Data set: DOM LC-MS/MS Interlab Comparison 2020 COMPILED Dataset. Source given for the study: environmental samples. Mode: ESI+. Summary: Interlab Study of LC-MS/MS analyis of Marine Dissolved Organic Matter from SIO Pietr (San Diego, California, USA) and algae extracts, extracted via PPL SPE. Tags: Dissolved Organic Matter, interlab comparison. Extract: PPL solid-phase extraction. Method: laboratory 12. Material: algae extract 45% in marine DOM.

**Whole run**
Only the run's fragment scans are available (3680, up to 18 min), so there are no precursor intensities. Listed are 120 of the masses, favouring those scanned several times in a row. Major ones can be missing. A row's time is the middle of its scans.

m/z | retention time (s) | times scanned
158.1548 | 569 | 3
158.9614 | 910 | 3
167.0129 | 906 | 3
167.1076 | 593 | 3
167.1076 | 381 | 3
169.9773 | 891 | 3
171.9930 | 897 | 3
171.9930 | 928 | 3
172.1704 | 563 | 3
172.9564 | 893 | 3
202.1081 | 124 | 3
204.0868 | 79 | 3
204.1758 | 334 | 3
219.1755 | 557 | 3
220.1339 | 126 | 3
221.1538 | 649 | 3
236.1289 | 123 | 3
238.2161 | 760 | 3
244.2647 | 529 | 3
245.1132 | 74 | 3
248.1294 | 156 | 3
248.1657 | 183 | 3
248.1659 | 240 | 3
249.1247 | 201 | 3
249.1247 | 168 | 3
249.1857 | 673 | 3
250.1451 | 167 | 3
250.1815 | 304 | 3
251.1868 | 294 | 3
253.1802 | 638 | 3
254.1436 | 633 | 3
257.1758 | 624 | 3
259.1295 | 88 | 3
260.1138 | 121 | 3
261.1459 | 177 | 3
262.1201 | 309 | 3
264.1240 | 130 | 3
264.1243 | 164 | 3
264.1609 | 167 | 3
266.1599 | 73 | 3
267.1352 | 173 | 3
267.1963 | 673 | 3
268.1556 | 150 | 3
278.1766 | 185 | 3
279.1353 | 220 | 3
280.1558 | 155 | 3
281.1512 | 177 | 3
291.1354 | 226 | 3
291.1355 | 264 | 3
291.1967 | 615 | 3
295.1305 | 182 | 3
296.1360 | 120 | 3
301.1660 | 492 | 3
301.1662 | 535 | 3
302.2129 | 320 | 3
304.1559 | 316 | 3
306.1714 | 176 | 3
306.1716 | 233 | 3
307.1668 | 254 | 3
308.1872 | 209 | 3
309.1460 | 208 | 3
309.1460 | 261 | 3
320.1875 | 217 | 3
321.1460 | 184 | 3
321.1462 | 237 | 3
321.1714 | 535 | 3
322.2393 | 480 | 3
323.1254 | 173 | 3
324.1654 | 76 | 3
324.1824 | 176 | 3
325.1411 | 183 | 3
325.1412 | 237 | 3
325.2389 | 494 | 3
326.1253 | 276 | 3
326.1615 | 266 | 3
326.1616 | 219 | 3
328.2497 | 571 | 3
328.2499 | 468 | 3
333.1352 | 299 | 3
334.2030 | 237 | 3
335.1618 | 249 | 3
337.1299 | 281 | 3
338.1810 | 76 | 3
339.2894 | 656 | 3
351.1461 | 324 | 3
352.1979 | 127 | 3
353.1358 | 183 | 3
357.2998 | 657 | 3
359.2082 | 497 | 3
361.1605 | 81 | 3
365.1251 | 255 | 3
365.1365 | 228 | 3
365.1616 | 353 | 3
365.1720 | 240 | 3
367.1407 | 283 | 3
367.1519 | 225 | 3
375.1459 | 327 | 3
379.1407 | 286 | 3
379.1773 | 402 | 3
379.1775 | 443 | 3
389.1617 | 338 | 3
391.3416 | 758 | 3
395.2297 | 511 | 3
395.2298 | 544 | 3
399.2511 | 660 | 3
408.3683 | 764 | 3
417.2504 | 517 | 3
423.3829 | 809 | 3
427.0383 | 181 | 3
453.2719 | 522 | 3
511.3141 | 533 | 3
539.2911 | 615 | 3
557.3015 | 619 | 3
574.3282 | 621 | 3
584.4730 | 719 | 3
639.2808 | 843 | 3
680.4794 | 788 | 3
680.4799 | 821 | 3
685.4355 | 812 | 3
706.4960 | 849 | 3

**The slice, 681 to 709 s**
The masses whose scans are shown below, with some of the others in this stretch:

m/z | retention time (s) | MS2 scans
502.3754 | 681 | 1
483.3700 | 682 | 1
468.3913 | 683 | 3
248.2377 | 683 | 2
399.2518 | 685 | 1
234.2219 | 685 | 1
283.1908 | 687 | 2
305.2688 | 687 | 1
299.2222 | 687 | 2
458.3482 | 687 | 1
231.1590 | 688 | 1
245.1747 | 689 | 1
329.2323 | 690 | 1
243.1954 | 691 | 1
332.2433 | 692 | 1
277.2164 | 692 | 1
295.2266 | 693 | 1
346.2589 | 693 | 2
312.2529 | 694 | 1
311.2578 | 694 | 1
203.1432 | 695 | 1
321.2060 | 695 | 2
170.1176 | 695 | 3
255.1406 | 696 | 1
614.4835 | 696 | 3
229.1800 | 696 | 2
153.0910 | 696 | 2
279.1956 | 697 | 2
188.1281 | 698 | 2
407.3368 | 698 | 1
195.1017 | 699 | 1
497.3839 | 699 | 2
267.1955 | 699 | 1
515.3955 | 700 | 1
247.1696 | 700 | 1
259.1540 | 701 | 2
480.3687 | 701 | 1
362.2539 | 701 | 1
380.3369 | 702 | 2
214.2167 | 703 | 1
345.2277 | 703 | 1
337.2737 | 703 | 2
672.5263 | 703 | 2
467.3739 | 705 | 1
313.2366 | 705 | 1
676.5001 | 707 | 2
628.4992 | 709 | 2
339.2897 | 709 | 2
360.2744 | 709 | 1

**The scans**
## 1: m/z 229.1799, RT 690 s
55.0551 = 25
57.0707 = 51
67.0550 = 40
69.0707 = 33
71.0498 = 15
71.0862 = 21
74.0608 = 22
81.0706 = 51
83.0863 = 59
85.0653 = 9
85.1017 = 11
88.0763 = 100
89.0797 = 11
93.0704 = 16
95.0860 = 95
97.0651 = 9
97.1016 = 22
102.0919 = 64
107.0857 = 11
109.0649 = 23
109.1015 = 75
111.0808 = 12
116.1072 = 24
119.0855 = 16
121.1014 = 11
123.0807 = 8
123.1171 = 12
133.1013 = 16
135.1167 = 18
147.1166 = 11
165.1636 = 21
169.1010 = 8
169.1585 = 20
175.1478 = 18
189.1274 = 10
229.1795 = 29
Composition C13H25O3+; not identified further. Confidence 1.00.
Assigned peaks:
- m/z 55.0551 C4H7+
- m/z 57.0707 C4H9+
- m/z 67.0550 C5H7+
- m/z 69.0707 C5H9+
- m/z 71.0498 C4H7O+
- m/z 71.0862 C5H11+
- m/z 81.0706 C6H9+
- m/z 83.0863 C6H11+
- m/z 85.0653 C5H9O+
- m/z 85.1017 C6H13+
- m/z 93.0704 C7H9+
- m/z 95.0860 C7H11+
- m/z 97.0651 C6H9O+
- m/z 97.1016 C7H13+
- m/z 107.0857 C8H11+
- m/z 109.0649 C7H9O+
- m/z 109.1015 C8H13+
- m/z 111.0808 C7H11O+
- m/z 119.0855 C9H11+
- m/z 123.1171 C9H15+
- m/z 135.1167 C10H15+
- m/z 229.1795 C13H25O3+ precursor

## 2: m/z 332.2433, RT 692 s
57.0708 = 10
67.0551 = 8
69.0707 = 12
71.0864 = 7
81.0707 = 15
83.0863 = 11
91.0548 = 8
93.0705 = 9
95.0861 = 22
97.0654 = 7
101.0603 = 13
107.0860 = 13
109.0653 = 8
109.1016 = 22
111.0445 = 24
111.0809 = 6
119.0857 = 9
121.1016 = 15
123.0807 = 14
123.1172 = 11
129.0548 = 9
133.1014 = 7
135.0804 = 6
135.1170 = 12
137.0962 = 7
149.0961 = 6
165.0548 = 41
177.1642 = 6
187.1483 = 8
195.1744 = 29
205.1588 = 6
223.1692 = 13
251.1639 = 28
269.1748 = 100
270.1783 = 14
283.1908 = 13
C17H34NO5+; most likely C17H30O5 as [M+NH4]+. No structure assigned. Confidence 0.85.
Assigned peaks:
- m/z 57.0708 C4H9+
- m/z 67.0551 C5H7+
- m/z 69.0707 C5H9+
- m/z 71.0864 C5H11+
- m/z 81.0707 C6H9+
- m/z 83.0863 C6H11+
- m/z 91.0548 C7H7+
- m/z 93.0705 C7H9+
- m/z 95.0861 C7H11+
- m/z 97.0654 C6H9O+
- m/z 101.0603 C5H9O2+
- m/z 107.0860 C8H11+
- m/z 109.0653 C7H9O+
- m/z 109.1016 C8H13+
- m/z 111.0445 C6H7O2+
- m/z 111.0809 C7H11O+
- m/z 119.0857 C9H11+
- m/z 123.1172 C9H15+
- m/z 129.0548 C6H9O3+
- m/z 135.1170 C10H15+
- m/z 137.0962 C9H13O+
- m/z 149.0961 C10H13O+
- m/z 165.0548 C9H9O3+
- m/z 177.1642 C13H21+
- m/z 187.1483 C14H19+
- m/z 195.1744 C13H23O+
- m/z 205.1588 C14H21O+
- m/z 223.1692 C14H23O2+
- m/z 269.1748 C15H25O4+
- m/z 283.1908 C16H27O4+

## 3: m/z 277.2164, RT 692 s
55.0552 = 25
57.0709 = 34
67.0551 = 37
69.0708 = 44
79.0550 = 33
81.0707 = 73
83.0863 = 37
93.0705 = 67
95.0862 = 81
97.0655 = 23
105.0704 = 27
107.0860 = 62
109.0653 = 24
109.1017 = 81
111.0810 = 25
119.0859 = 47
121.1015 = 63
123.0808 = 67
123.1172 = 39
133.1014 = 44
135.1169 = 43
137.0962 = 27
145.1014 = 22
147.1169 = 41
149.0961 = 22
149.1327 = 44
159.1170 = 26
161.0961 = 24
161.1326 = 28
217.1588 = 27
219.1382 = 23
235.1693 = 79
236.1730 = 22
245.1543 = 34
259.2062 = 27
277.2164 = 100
Composition C18H29O2+; not identified further. Confidence 1.00.
Assigned peaks:
- m/z 55.0552 C4H7+
- m/z 57.0709 C4H9+
- m/z 67.0551 C5H7+
- m/z 69.0708 C5H9+
- m/z 79.0550 C6H7+
- m/z 81.0707 C6H9+
- m/z 83.0863 C6H11+
- m/z 93.0705 C7H9+
- m/z 95.0862 C7H11+
- m/z 97.0655 C6H9O+
- m/z 105.0704 C8H9+
- m/z 107.0860 C8H11+
- m/z 109.0653 C7H9O+
- m/z 109.1017 C8H13+
- m/z 111.0810 C7H11O+
- m/z 119.0859 C9H11+
- m/z 123.1172 C9H15+
- m/z 135.1169 C10H15+
- m/z 137.0962 C9H13O+
- m/z 145.1014 C11H13+
- m/z 147.1169 C11H15+
- m/z 149.0961 C10H13O+
- m/z 149.1327 C11H17+
- m/z 159.1170 C12H15+
- m/z 161.0961 C11H13O+
- m/z 161.1326 C12H17+
- m/z 217.1588 C15H21O+ (C3H8O lost)
- m/z 219.1382 C14H19O2+ (C4H10 lost)
- m/z 235.1693 C15H23O2+ (C3H6 lost)
- m/z 259.2062 C18H27O+ (H2O lost)
- m/z 277.2164 C18H29O2+ precursor

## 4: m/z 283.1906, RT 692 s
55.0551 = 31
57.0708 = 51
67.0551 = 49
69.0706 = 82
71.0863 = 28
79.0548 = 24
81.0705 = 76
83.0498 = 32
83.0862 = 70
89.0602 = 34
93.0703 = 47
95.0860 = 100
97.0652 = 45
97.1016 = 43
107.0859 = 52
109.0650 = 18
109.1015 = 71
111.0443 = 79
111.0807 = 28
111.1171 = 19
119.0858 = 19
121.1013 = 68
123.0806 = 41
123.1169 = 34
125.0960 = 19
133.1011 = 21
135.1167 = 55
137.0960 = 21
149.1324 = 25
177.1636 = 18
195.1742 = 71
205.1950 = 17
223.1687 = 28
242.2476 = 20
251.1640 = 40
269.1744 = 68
Composition C16H27O4+; not identified further. Confidence 0.99.
Assigned peaks:
- m/z 55.0551 C4H7+
- m/z 57.0708 C4H9+
- m/z 67.0551 C5H7+
- m/z 69.0706 C5H9+
- m/z 71.0863 C5H11+
- m/z 79.0548 C6H7+
- m/z 81.0705 C6H9+
- m/z 83.0498 C5H7O+
- m/z 83.0862 C6H11+
- m/z 93.0703 C7H9+
- m/z 95.0860 C7H11+
- m/z 97.0652 C6H9O+
- m/z 97.1016 C7H13+
- m/z 107.0859 C8H11+
- m/z 109.0650 C7H9O+
- m/z 109.1015 C8H13+
- m/z 111.0443 C6H7O2+
- m/z 111.0807 C7H11O+
- m/z 111.1171 C8H15+
- m/z 119.0858 C9H11+
- m/z 123.1169 C9H15+
- m/z 125.0960 C8H13O+
- m/z 135.1167 C10H15+
- m/z 137.0960 C9H13O+
- m/z 149.1324 C11H17+

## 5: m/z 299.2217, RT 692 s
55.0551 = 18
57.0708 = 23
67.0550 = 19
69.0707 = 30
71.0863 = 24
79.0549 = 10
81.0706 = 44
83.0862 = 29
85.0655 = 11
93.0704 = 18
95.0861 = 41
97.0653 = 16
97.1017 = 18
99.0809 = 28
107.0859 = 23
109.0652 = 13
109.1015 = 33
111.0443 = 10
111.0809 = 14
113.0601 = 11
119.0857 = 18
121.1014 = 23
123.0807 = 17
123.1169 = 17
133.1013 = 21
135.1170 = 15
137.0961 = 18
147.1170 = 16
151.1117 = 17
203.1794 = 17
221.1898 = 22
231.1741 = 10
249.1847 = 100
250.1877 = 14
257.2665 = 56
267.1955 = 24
Composition C17H31O4+; not identified further. Confidence 1.00.
Assigned peaks:
- m/z 55.0551 C4H7+
- m/z 57.0708 C4H9+
- m/z 67.0550 C5H7+
- m/z 69.0707 C5H9+
- m/z 71.0863 C5H11+
- m/z 79.0549 C6H7+
- m/z 81.0706 C6H9+
- m/z 83.0862 C6H11+
- m/z 85.0655 C5H9O+
- m/z 93.0704 C7H9+
- m/z 95.0861 C7H11+
- m/z 97.0653 C6H9O+
- m/z 97.1017 C7H13+
- m/z 99.0809 C6H11O+
- m/z 107.0859 C8H11+
- m/z 109.0652 C7H9O+
- m/z 109.1015 C8H13+
- m/z 111.0443 C6H7O2+
- m/z 111.0809 C7H11O+
- m/z 113.0601 C6H9O2+
- m/z 119.0857 C9H11+
- m/z 123.1169 C9H15+
- m/z 135.1170 C10H15+
- m/z 137.0961 C9H13O+
- m/z 147.1170 C11H15+
- m/z 151.1117 C10H15O+
- m/z 203.1794 C15H23+
- m/z 267.1955 C16H27O3+ (CH4O lost)

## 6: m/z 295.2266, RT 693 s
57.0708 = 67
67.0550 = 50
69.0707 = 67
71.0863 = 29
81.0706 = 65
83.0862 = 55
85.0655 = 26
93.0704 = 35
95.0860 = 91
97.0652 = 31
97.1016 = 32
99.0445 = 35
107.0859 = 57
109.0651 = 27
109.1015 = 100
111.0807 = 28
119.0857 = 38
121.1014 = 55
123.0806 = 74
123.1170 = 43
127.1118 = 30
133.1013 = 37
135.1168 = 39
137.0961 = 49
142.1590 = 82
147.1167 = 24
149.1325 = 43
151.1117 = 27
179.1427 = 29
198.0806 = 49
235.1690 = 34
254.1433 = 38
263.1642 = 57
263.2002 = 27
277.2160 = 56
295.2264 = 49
Composition C18H31O3+; not identified further. Confidence 1.00.
Assigned peaks:
- m/z 57.0708 C4H9+
- m/z 67.0550 C5H7+
- m/z 69.0707 C5H9+
- m/z 71.0863 C5H11+
- m/z 81.0706 C6H9+
- m/z 83.0862 C6H11+
- m/z 85.0655 C5H9O+
- m/z 93.0704 C7H9+
- m/z 95.0860 C7H11+
- m/z 97.0652 C6H9O+
- m/z 97.1016 C7H13+
- m/z 99.0445 C5H7O2+
- m/z 107.0859 C8H11+
- m/z 109.0651 C7H9O+
- m/z 109.1015 C8H13+
- m/z 111.0807 C7H11O+
- m/z 119.0857 C9H11+
- m/z 123.1170 C9H15+
- m/z 127.1118 C8H15O+
- m/z 135.1168 C10H15+
- m/z 137.0961 C9H13O+
- m/z 147.1167 C11H15+
- m/z 149.1325 C11H17+
- m/z 151.1117 C10H15O+
- m/z 295.2264 C18H31O3+ precursor

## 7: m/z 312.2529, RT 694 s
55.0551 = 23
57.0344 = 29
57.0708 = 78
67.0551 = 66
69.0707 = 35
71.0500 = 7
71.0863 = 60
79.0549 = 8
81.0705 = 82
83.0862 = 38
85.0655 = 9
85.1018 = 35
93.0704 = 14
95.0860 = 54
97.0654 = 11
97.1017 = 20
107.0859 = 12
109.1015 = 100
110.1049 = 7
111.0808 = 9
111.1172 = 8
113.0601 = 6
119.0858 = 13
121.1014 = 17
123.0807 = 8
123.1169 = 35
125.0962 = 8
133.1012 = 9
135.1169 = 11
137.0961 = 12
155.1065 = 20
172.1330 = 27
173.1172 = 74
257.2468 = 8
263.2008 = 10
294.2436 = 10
C18H34NO3+; most likely C18H30O3 as [M+NH4]+. No structure assigned. Confidence 0.77.
Assigned peaks:
- m/z 55.0551 C4H7+
- m/z 57.0344 C3H5O+
- m/z 57.0708 C4H9+
- m/z 67.0551 C5H7+
- m/z 69.0707 C5H9+
- m/z 71.0500 C4H7O+
- m/z 71.0863 C5H11+
- m/z 79.0549 C6H7+
- m/z 81.0705 C6H9+
- m/z 83.0862 C6H11+
- m/z 85.0655 C5H9O+
- m/z 85.1018 C6H13+
- m/z 93.0704 C7H9+
- m/z 95.0860 C7H11+
- m/z 97.0654 C6H9O+
- m/z 97.1017 C7H13+
- m/z 107.0859 C8H11+
- m/z 109.1015 C8H13+
- m/z 111.0808 C7H11O+
- m/z 111.1172 C8H15+
- m/z 113.0601 C6H9O2+
- m/z 119.0858 C9H11+
- m/z 123.1169 C9H15+
- m/z 125.0962 C8H13O+
- m/z 135.1169 C10H15+
- m/z 137.0961 C9H13O+
- m/z 173.1172 C9H17O3+
- m/z 263.2008 C17H27O2+
- m/z 294.2436 C18H32NO2+ (H2O lost)

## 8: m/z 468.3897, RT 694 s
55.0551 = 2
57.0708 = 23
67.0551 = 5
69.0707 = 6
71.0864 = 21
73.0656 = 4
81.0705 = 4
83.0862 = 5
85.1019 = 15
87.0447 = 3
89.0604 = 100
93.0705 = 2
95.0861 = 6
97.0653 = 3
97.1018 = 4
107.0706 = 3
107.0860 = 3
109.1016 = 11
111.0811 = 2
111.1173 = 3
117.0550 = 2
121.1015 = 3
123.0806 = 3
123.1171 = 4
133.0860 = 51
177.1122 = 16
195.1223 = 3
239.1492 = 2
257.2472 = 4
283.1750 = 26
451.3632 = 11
[M+NH4]+ of C24H50O7; a weak lead is Hexaethylene glycol monododecyl ether, CCCCCCCCCCCCOCCOCCOCCOCCOCCOCCO or something close to it. Confidence 0.55. Likely class: Organooxygen compounds.
Assigned peaks:
- m/z 57.0708 C4H9+
- m/z 67.0551 C5H7+
- m/z 69.0707 C5H9+
- m/z 71.0864 C5H11+
- m/z 73.0656 C4H9O+
- m/z 81.0705 C6H9+
- m/z 83.0862 C6H11+
- m/z 85.1019 C6H13+
- m/z 95.0861 C7H11+
- m/z 109.1016 C8H13+
- m/z 451.3632 C24H51O7+ (NH3 lost)

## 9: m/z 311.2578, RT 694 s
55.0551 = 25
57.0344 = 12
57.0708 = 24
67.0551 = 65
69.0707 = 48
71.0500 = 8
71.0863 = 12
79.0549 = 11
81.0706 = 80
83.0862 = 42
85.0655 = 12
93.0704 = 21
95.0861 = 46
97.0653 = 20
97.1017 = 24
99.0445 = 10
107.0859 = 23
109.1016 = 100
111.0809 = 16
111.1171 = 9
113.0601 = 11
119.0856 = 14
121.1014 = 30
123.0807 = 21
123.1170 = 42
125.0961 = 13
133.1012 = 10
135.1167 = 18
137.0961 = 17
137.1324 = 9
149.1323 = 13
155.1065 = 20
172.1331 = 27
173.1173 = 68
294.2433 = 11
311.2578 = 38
Composition C19H35O3+; not identified further. Confidence 1.00. Likely class: Fatty Acyls.
Assigned peaks:
- m/z 55.0551 C4H7+
- m/z 57.0344 C3H5O+
- m/z 57.0708 C4H9+
- m/z 67.0551 C5H7+
- m/z 69.0707 C5H9+
- m/z 71.0500 C4H7O+
- m/z 71.0863 C5H11+
- m/z 79.0549 C6H7+
- m/z 81.0706 C6H9+
- m/z 83.0862 C6H11+
- m/z 85.0655 C5H9O+
- m/z 93.0704 C7H9+
- m/z 95.0861 C7H11+
- m/z 97.0653 C6H9O+
- m/z 97.1017 C7H13+
- m/z 99.0445 C5H7O2+
- m/z 107.0859 C8H11+
- m/z 109.1016 C8H13+
- m/z 111.0809 C7H11O+
- m/z 111.1171 C8H15+
- m/z 113.0601 C6H9O2+
- m/z 119.0856 C9H11+
- m/z 123.1170 C9H15+
- m/z 125.0961 C8H13O+
- m/z 135.1167 C10H15+
- m/z 137.0961 C9H13O+
- m/z 137.1324 C10H17+
- m/z 173.1173 C9H17O3+
- m/z 311.2578 C19H35O3+ precursor

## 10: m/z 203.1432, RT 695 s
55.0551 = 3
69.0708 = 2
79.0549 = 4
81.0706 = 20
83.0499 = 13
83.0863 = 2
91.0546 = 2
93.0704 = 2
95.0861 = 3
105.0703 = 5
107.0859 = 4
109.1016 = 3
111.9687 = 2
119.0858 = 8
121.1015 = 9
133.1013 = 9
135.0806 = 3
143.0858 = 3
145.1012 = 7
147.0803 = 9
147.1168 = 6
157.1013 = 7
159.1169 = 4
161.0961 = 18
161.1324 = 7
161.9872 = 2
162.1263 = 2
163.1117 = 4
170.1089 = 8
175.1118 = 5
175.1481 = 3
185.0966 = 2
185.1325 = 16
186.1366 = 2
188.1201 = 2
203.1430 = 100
Composition C14H19O+; not identified further. This scan alone may not settle the call. Confidence 0.91.
Assigned peaks:
- m/z 55.0551 C4H7+
- m/z 69.0708 C5H9+
- m/z 79.0549 C6H7+
- m/z 81.0706 C6H9+
- m/z 83.0499 C5H7O+
- m/z 83.0863 C6H11+
- m/z 91.0546 C7H7+
- m/z 93.0704 C7H9+
- m/z 95.0861 C7H11+
- m/z 105.0703 C8H9+ (C6H10O lost)
- m/z 107.0859 C8H11+ (C6H8O lost)
- m/z 109.1016 C8H13+ (C6H6O lost)
- m/z 119.0858 C9H11+ (C5H8O lost)
- m/z 143.0858 C11H11+ (C3H8O lost)
- m/z 145.1012 C11H13+ (C3H6O lost)
- m/z 147.0803 C10H11O+ (C4H8 lost)
- m/z 147.1168 C11H15+ (C3H4O lost)
- m/z 157.1013 C12H13+ (C2H6O lost)
- m/z 159.1169 C12H15+ (C2H4O lost)
- m/z 161.0961 C11H13O+ (C3H6 lost)
- m/z 161.1324 C12H17+ (C2H2O lost)
- m/z 163.1117 C11H15O+ (C3H4 lost)
- m/z 175.1118 C12H15O+ (C2H4 lost)
- m/z 185.1325 C14H17+ (H2O lost)
- m/z 188.1201 C13H16O+•
- m/z 203.1430 C14H19O+ precursor

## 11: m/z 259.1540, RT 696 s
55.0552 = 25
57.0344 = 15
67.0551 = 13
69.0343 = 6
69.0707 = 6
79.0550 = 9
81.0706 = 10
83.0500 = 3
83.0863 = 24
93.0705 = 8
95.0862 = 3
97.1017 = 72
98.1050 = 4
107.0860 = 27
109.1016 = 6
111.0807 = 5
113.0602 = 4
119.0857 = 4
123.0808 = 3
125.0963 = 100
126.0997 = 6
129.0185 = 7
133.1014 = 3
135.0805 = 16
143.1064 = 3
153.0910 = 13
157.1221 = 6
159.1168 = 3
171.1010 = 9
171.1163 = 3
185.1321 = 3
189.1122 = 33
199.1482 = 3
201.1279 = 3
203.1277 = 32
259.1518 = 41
C13H23O5+; most likely C13H22O5 as [M+H]+. No structure assigned. Confidence 0.87.
Possible structures for C13H22O5 [M+H]+ (probability):
- COC(=O)CCCCCCCC(=O)OCC1CO1 (in silico) (5%)
- 9-[(3-methyloxiran-2-yl)methoxy]-9-oxononanoic acid, CC1OC1COC(=O)CCCCCCCC(=O)O (4%)
- 10-(oxiran-2-ylmethoxy)-10-oxodecanoic acid, O=C(O)CCCCCCCCC(=O)OCC1CO1 (3%)
- other (88%)
Assigned peaks:
- m/z 55.0552 C4H7+
- m/z 57.0344 C3H5O+
- m/z 67.0551 C5H7+
- m/z 69.0343 C4H5O+
- m/z 69.0707 C5H9+
- m/z 79.0550 C6H7+
- m/z 81.0706 C6H9+
- m/z 83.0863 C6H11+
- m/z 93.0705 C7H9+
- m/z 97.1017 C7H13+
- m/z 107.0860 C8H11+
- m/z 109.1016 C8H13+
- m/z 111.0807 C7H11O+
- m/z 125.0963 C8H13O+
- m/z 129.0185 C5H5O4+
- m/z 153.0910 C9H13O2+
- m/z 189.1122 C9H17O4+ (C4H6O lost)

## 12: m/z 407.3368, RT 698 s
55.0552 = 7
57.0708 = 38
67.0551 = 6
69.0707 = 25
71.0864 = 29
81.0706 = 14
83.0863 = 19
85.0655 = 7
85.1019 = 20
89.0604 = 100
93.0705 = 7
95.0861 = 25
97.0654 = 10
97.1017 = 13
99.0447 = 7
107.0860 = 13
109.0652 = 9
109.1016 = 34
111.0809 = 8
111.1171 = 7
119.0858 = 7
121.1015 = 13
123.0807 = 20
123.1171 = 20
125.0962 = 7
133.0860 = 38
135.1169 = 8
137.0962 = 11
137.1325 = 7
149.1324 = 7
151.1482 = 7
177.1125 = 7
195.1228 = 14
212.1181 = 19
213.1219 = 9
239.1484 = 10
[M+H]+ of C22H46O6; a weak lead is Laureth-5, CCCCCCCCCCCCOCCOCCOCCOCCOCCO or something close to it. Confidence 0.53. Likely class: Organooxygen compounds.
Possible structures for C22H46O6 [M+H]+ (probability):
- Laureth-5, CCCCCCCCCCCCOCCOCCOCCOCCOCCO (28%)
- other (72%)
Assigned peaks:
- m/z 55.0552 C4H7+
- m/z 57.0708 C4H9+
- m/z 67.0551 C5H7+
- m/z 69.0707 C5H9+
- m/z 71.0864 C5H11+
- m/z 81.0706 C6H9+
- m/z 83.0863 C6H11+
- m/z 85.0655 C5H9O+
- m/z 85.1019 C6H13+
- m/z 93.0705 C7H9+
- m/z 95.0861 C7H11+
- m/z 97.0654 C6H9O+
- m/z 97.1017 C7H13+
- m/z 99.0447 C5H7O2+
- m/z 107.0860 C8H11+
- m/z 109.0652 C7H9O+
- m/z 109.1016 C8H13+
- m/z 111.0809 C7H11O+
- m/z 111.1171 C8H15+
- m/z 119.0858 C9H11+
- m/z 123.1171 C9H15+
- m/z 125.0962 C8H13O+
- m/z 135.1169 C10H15+
- m/z 137.0962 C9H13O+
- m/z 137.1325 C10H17+
- m/z 149.1324 C11H17+
- m/z 151.1482 C11H19+
- m/z 195.1228 C8H19O5+

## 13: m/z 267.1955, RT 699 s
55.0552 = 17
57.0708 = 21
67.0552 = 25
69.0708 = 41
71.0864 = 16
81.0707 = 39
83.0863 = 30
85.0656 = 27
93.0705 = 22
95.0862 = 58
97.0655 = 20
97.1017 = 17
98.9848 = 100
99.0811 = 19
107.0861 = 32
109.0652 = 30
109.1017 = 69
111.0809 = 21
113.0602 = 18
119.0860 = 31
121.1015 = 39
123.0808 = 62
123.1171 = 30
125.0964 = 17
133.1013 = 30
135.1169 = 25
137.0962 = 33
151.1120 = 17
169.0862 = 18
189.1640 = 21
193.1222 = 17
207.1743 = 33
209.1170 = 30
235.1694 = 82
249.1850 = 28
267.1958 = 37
Composition C16H27O3+; not identified further. Confidence 1.00.
Assigned peaks:
- m/z 55.0552 C4H7+
- m/z 57.0708 C4H9+
- m/z 67.0552 C5H7+
- m/z 69.0708 C5H9+
- m/z 71.0864 C5H11+
- m/z 81.0707 C6H9+
- m/z 83.0863 C6H11+
- m/z 85.0656 C5H9O+
- m/z 93.0705 C7H9+
- m/z 95.0862 C7H11+
- m/z 97.0655 C6H9O+
- m/z 97.1017 C7H13+
- m/z 99.0811 C6H11O+
- m/z 107.0861 C8H11+
- m/z 109.0652 C7H9O+
- m/z 109.1017 C8H13+
- m/z 111.0809 C7H11O+
- m/z 113.0602 C6H9O2+
- m/z 119.0860 C9H11+
- m/z 123.1171 C9H15+
- m/z 125.0964 C8H13O+
- m/z 135.1169 C10H15+
- m/z 137.0962 C9H13O+
- m/z 151.1120 C10H15O+
- m/z 169.0862 C9H13O3+ (C7H14 lost)
- m/z 189.1640 C14H21+ (C2H6O3 lost)
- m/z 207.1743 C14H23O+ (C2H4O2 lost)
- m/z 235.1694 C15H23O2+ (CH4O lost)
- m/z 249.1850 C16H25O2+ (H2O lost)
- m/z 267.1958 C16H27O3+ precursor

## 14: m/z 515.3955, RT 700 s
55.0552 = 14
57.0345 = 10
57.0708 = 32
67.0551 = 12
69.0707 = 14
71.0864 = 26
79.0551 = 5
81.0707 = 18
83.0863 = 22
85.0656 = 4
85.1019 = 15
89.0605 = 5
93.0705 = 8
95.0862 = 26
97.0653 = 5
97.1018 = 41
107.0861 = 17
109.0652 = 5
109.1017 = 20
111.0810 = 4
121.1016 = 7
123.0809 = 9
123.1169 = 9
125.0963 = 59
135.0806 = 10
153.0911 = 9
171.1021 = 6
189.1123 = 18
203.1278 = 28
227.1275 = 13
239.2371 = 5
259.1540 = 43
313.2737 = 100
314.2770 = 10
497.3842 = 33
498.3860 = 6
C29H55O7+; most likely C29H54O7 as [M+H]+. No structure assigned. Confidence 0.99. Likely class: Glycerolipids.
Possible structures for C29H54O7 [M+H]+ (probability):
- CCCCCCCCCCCCCCCC(=O)OCC(CO)OC(=O)CCCCCCCC(=O)OC (in silico) (6%)
- CCCCCCCCCCCCCCCC(=O)OC(CO)COC(=O)CCCCCCCC(=O)OC (in silico) (5%)
- other (89%)
Assigned peaks:
- m/z 55.0552 C4H7+
- m/z 57.0345 C3H5O+
- m/z 57.0708 C4H9+
- m/z 67.0551 C5H7+
- m/z 69.0707 C5H9+
- m/z 71.0864 C5H11+
- m/z 79.0551 C6H7+
- m/z 81.0707 C6H9+
- m/z 83.0863 C6H11+
- m/z 85.0656 C5H9O+
- m/z 85.1019 C6H13+
- m/z 93.0705 C7H9+
- m/z 95.0862 C7H11+
- m/z 97.0653 C6H9O+
- m/z 97.1018 C7H13+
- m/z 107.0861 C8H11+
- m/z 109.0652 C7H9O+
- m/z 109.1017 C8H13+
- m/z 111.0810 C7H11O+
- m/z 123.1169 C9H15+
- m/z 125.0963 C8H13O+
- m/z 153.0911 C9H13O2+
- m/z 171.1021 C9H15O3+
- m/z 189.1123 C9H17O4+
- m/z 203.1278 C10H19O4+
- m/z 239.2371 C16H31O+
- m/z 259.1540 C13H23O5+
- m/z 313.2737 C19H37O3+
- m/z 497.3842 C29H53O6+ (H2O lost)

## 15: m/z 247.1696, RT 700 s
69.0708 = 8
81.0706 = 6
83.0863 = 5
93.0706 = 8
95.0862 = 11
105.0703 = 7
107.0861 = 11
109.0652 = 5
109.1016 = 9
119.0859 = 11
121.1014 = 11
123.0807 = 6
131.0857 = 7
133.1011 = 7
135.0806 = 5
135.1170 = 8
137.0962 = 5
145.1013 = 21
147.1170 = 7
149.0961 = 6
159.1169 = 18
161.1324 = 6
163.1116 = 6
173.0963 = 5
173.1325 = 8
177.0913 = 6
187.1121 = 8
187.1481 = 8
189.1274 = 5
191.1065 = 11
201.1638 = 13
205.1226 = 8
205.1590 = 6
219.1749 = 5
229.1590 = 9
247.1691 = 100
Composition C16H23O2+; not identified further. Confidence 1.00.
Assigned peaks:
- m/z 69.0708 C5H9+
- m/z 81.0706 C6H9+
- m/z 83.0863 C6H11+
- m/z 93.0706 C7H9+
- m/z 95.0862 C7H11+
- m/z 105.0703 C8H9+
- m/z 107.0861 C8H11+
- m/z 109.0652 C7H9O+
- m/z 109.1016 C8H13+
- m/z 119.0859 C9H11+
- m/z 131.0857 C10H11+
- m/z 135.1170 C10H15+
- m/z 137.0962 C9H13O+
- m/z 145.1013 C11H13+
- m/z 147.1170 C11H15+
- m/z 149.0961 C10H13O+ (C6H10O lost)
- m/z 159.1169 C12H15+ (C4H8O2 lost)
- m/z 173.0963 C12H13O+ (C4H10O lost)
- m/z 173.1325 C13H17+ (C3H6O2 lost)
- m/z 177.0913 C11H13O2+ (C5H10 lost)
- m/z 187.1121 C13H15O+ (C3H8O lost)
- m/z 187.1481 C14H19+ (C2H4O2 lost)
- m/z 189.1274 C13H17O+ (C3H6O lost)
- m/z 201.1638 C15H21+ (CH2O2 lost)
- m/z 205.1226 C13H17O2+ (C3H6 lost)
- m/z 205.1590 C14H21O+ (C2H2O lost)
- m/z 219.1749 C15H23O+ (CO lost)
- m/z 229.1590 C16H21O+ (H2O lost)
- m/z 247.1691 C16H23O2+ precursor

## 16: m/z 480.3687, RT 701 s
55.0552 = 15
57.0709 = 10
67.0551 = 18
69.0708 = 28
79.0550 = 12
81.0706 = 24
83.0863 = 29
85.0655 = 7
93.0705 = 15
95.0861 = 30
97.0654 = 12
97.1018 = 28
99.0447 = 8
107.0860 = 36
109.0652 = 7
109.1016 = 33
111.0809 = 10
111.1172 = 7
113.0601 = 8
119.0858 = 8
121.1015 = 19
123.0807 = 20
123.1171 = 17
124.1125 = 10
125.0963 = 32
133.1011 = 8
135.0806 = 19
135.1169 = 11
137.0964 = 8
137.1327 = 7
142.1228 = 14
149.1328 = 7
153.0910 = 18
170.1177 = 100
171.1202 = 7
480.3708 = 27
Composition C28H50NO5+; not identified further. Confidence 0.93.
Assigned peaks:
- m/z 55.0552 C4H7+
- m/z 57.0709 C4H9+
- m/z 67.0551 C5H7+
- m/z 69.0708 C5H9+
- m/z 79.0550 C6H7+
- m/z 81.0706 C6H9+
- m/z 83.0863 C6H11+
- m/z 85.0655 C5H9O+
- m/z 93.0705 C7H9+
- m/z 95.0861 C7H11+
- m/z 97.0654 C6H9O+
- m/z 97.1018 C7H13+
- m/z 99.0447 C5H7O2+
- m/z 107.0860 C8H11+
- m/z 109.0652 C7H9O+
- m/z 109.1016 C8H13+
- m/z 111.0809 C7H11O+
- m/z 111.1172 C8H15+
- m/z 113.0601 C6H9O2+
- m/z 119.0858 C9H11+
- m/z 123.1171 C9H15+
- m/z 124.1125 C8H14N+
- m/z 125.0963 C8H13O+
- m/z 135.1169 C10H15+
- m/z 137.0964 C9H13O+
- m/z 137.1327 C10H17+
- m/z 142.1228 C8H16NO+
- m/z 149.1328 C11H17+
- m/z 153.0910 C9H13O2+
- m/z 170.1177 C9H16NO2+
- m/z 480.3708 C28H50NO5+ precursor

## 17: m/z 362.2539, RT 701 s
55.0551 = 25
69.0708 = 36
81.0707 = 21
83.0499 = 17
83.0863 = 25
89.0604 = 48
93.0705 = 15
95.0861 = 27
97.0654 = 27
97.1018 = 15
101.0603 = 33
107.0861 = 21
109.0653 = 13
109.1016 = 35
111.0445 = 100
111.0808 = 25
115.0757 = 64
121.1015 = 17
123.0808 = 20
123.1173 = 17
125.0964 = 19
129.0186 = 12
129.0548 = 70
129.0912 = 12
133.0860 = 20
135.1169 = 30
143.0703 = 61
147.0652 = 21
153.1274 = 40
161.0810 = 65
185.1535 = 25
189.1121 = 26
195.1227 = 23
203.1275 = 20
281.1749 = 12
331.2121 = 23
C18H36NO6+; most likely C18H32O6 as [M+NH4]+. No structure assigned. Confidence 0.91.
Assigned peaks:
- m/z 55.0551 C4H7+
- m/z 69.0708 C5H9+
- m/z 81.0707 C6H9+
- m/z 83.0499 C5H7O+
- m/z 83.0863 C6H11+
- m/z 89.0604 C4H9O2+
- m/z 93.0705 C7H9+
- m/z 95.0861 C7H11+
- m/z 97.0654 C6H9O+
- m/z 97.1018 C7H13+
- m/z 101.0603 C5H9O2+
- m/z 107.0861 C8H11+
- m/z 109.0653 C7H9O+
- m/z 109.1016 C8H13+
- m/z 111.0445 C6H7O2+
- m/z 111.0808 C7H11O+
- m/z 115.0757 C6H11O2+
- m/z 123.1173 C9H15+
- m/z 125.0964 C8H13O+
- m/z 129.0186 C5H5O4+
- m/z 129.0548 C6H9O3+
- m/z 129.0912 C7H13O2+
- m/z 135.1169 C10H15+
- m/z 143.0703 C7H11O3+
- m/z 147.0652 C6H11O4+
- m/z 153.1274 C10H17O+
- m/z 161.0810 C7H13O4+
- m/z 189.1121 C9H17O4+
- m/z 195.1227 C8H19O5+
- m/z 281.1749 C16H25O4+
- m/z 331.2121 C17H31O6+ (CH5N lost)

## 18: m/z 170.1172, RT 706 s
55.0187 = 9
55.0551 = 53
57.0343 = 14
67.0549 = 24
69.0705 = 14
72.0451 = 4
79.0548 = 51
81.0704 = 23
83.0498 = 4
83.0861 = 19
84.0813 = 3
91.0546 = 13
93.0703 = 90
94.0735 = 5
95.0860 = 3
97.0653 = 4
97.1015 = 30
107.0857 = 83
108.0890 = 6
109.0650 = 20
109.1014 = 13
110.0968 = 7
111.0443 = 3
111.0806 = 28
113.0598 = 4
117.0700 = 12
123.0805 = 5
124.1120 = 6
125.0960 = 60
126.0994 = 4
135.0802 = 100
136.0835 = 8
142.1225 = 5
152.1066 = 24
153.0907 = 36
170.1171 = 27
Composition C9H16NO2+; not identified further. Confidence 1.00.
Assigned peaks:
- m/z 55.0187 C3H3O+
- m/z 55.0551 C4H7+
- m/z 57.0343 C3H5O+
- m/z 67.0549 C5H7+
- m/z 69.0705 C5H9+
- m/z 72.0451 C3H6NO+ (C6H10O lost)
- m/z 79.0548 C6H7+ (C3H9NO2 lost)
- m/z 81.0704 C6H9+ (C3H7NO2 lost)
- m/z 83.0861 C6H11+ (C3H5NO2 lost)
- m/z 91.0546 C7H7+
- m/z 93.0703 C7H9+ (C2H7NO2 lost)
- m/z 97.0653 C6H9O+ (C3H7NO lost)
- m/z 97.1015 C7H13+ (C2H3NO2 lost)
- m/z 107.0857 C8H11+ (CH5NO2 lost)
- m/z 109.0650 C7H9O+ (C2H7NO lost)
- m/z 109.1014 C8H13+ (CH3NO2 lost)
- m/z 110.0968 C7H12N+ (C2H4O2 lost)
- m/z 111.0806 C7H11O+ (C2H5NO lost)
- m/z 117.0700 C9H9+ (2 H2O + NH3 lost)
- m/z 124.1120 C8H14N+ (CH2O2 lost)
- m/z 125.0960 C8H13O+ (CH3NO lost)
- m/z 142.1225 C8H16NO+ (CO lost)
- m/z 170.1171 C9H16NO2+ precursor

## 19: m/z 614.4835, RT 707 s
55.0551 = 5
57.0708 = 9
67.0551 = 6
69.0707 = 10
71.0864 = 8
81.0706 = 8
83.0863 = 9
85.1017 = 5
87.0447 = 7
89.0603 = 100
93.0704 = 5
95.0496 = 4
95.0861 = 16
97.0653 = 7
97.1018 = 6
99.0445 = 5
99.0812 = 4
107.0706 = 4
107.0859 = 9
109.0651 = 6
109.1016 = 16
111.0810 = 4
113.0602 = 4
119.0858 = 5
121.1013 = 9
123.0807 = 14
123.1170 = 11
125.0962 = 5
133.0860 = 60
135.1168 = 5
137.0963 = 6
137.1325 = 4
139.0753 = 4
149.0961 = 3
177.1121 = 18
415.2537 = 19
C31H68NO10+; most likely C31H64O10 as [M+NH4]+. No structure assigned. Confidence 0.75. Likely class: Organooxygen compounds. This scan alone may not settle the call.
Possible structures for C31H64O10 [M+NH4]+ (probability):
- CCCCCCCCCCCCCOCCOCCOCCOCCOCCOCCOCCOCCOCCO (27%)
- CCCCCCCOCCOCCOCCOCCOCCOCCOCCOCCOCCOCCCCCC (3%)
- CCCCCCCCCCC(C)COCCOCCOCCOCCOCCOCCOCCOCCOCCO (3%)
- other (67%)
Assigned peaks:
- m/z 55.0551 C4H7+
- m/z 57.0708 C4H9+
- m/z 67.0551 C5H7+
- m/z 69.0707 C5H9+
- m/z 71.0864 C5H11+
- m/z 81.0706 C6H9+
- m/z 83.0863 C6H11+
- m/z 85.1017 C6H13+
- m/z 87.0447 C4H7O2+
- m/z 89.0603 C4H9O2+
- m/z 93.0704 C7H9+
- m/z 95.0861 C7H11+
- m/z 97.0653 C6H9O+
- m/z 97.1018 C7H13+
- m/z 99.0445 C5H7O2+
- m/z 107.0859 C8H11+
- m/z 109.0651 C7H9O+
- m/z 109.1016 C8H13+
- m/z 111.0810 C7H11O+
- m/z 119.0858 C9H11+
- m/z 123.1170 C9H15+
- m/z 125.0962 C8H13O+
- m/z 135.1168 C10H15+
- m/z 137.0963 C9H13O+
- m/z 139.0753 C8H11O2+
- m/z 177.1121 C8H17O4+
- m/z 415.2537 C18H39O10+

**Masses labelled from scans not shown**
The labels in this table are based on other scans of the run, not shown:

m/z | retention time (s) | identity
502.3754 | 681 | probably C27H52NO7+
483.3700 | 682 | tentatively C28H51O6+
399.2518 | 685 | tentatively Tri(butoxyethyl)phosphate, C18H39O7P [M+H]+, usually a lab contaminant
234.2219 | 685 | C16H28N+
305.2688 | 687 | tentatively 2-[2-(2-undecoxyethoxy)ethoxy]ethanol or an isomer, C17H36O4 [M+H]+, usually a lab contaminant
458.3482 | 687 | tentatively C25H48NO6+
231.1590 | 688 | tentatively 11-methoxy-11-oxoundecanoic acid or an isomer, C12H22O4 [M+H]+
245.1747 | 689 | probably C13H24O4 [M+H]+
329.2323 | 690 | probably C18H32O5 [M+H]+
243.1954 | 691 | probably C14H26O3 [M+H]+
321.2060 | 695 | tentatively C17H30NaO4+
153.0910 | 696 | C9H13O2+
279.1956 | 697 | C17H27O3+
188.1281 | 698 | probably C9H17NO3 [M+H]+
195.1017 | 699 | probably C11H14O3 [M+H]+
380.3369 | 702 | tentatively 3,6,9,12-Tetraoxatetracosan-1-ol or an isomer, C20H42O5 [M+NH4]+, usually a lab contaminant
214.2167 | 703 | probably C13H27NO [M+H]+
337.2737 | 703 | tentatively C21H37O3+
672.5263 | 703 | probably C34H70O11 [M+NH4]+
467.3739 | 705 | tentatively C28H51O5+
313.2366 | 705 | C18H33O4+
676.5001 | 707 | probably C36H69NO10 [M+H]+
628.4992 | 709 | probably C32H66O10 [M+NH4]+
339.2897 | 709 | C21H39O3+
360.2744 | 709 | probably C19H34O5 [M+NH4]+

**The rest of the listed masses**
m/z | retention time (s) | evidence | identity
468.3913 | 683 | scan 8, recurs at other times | tentatively Hexaethylene glycol monododecyl ether or an isomer, C24H50O7 [M+NH4]+, usually a lab contaminant (perhaps background, or a peak's tail)
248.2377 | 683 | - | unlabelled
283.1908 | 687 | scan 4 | C16H27O4+
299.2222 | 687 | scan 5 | C17H31O4+
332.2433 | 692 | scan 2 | probably C17H30O5 [M+NH4]+
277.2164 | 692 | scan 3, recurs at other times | C18H29O2+ (perhaps background, or a peak's tail)
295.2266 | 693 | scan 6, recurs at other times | C18H31O3+ (perhaps background, or a peak's tail)
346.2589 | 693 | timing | probably [M+NH4]+ of the molecule that gives 329.2323 (C18H32O5)
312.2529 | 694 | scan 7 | probably C18H30O3 [M+NH4]+
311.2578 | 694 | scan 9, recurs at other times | C19H35O3+ (perhaps background, or a peak's tail)
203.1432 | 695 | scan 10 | probably C14H19O+
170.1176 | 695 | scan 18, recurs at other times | C9H16NO2+ (perhaps background, or a peak's tail)
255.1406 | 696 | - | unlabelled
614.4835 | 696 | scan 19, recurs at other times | probably C31H64O10 [M+NH4]+ (perhaps background, or a peak's tail)
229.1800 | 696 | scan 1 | C13H25O3+
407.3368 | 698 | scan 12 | tentatively Laureth-5 or an isomer, C22H46O6 [M+H]+, usually a lab contaminant
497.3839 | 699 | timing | probably [M+H-H2O]+ of the molecule that gives 515.3955 (C29H54O7)
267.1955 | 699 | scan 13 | C16H27O3+
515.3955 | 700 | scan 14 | probably C29H54O7 [M+H]+
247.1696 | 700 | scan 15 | C16H23O2+
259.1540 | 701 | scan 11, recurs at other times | probably C13H22O5 [M+H]+ (perhaps background, or a peak's tail)
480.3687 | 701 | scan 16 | C28H50NO5+
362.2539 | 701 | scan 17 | probably C18H32O6 [M+NH4]+
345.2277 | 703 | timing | probably [M+H]+ of the molecule that gives 362.2539 (C18H32O6)

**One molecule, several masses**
- At 690 s, 2 masses probably come from one molecule, C18H32O5: 329.2323 [M+H]+ and 346.2589 [M+NH4]+.
- At 700 s, 2 masses probably come from one molecule, C29H54O7: 515.3955 [M+H]+ and 497.3839 [M+H-H2O]+.
- At 701 s, 2 masses probably come from one molecule, C18H32O6: 362.2539 [M+NH4]+ and 345.2277 [M+H]+.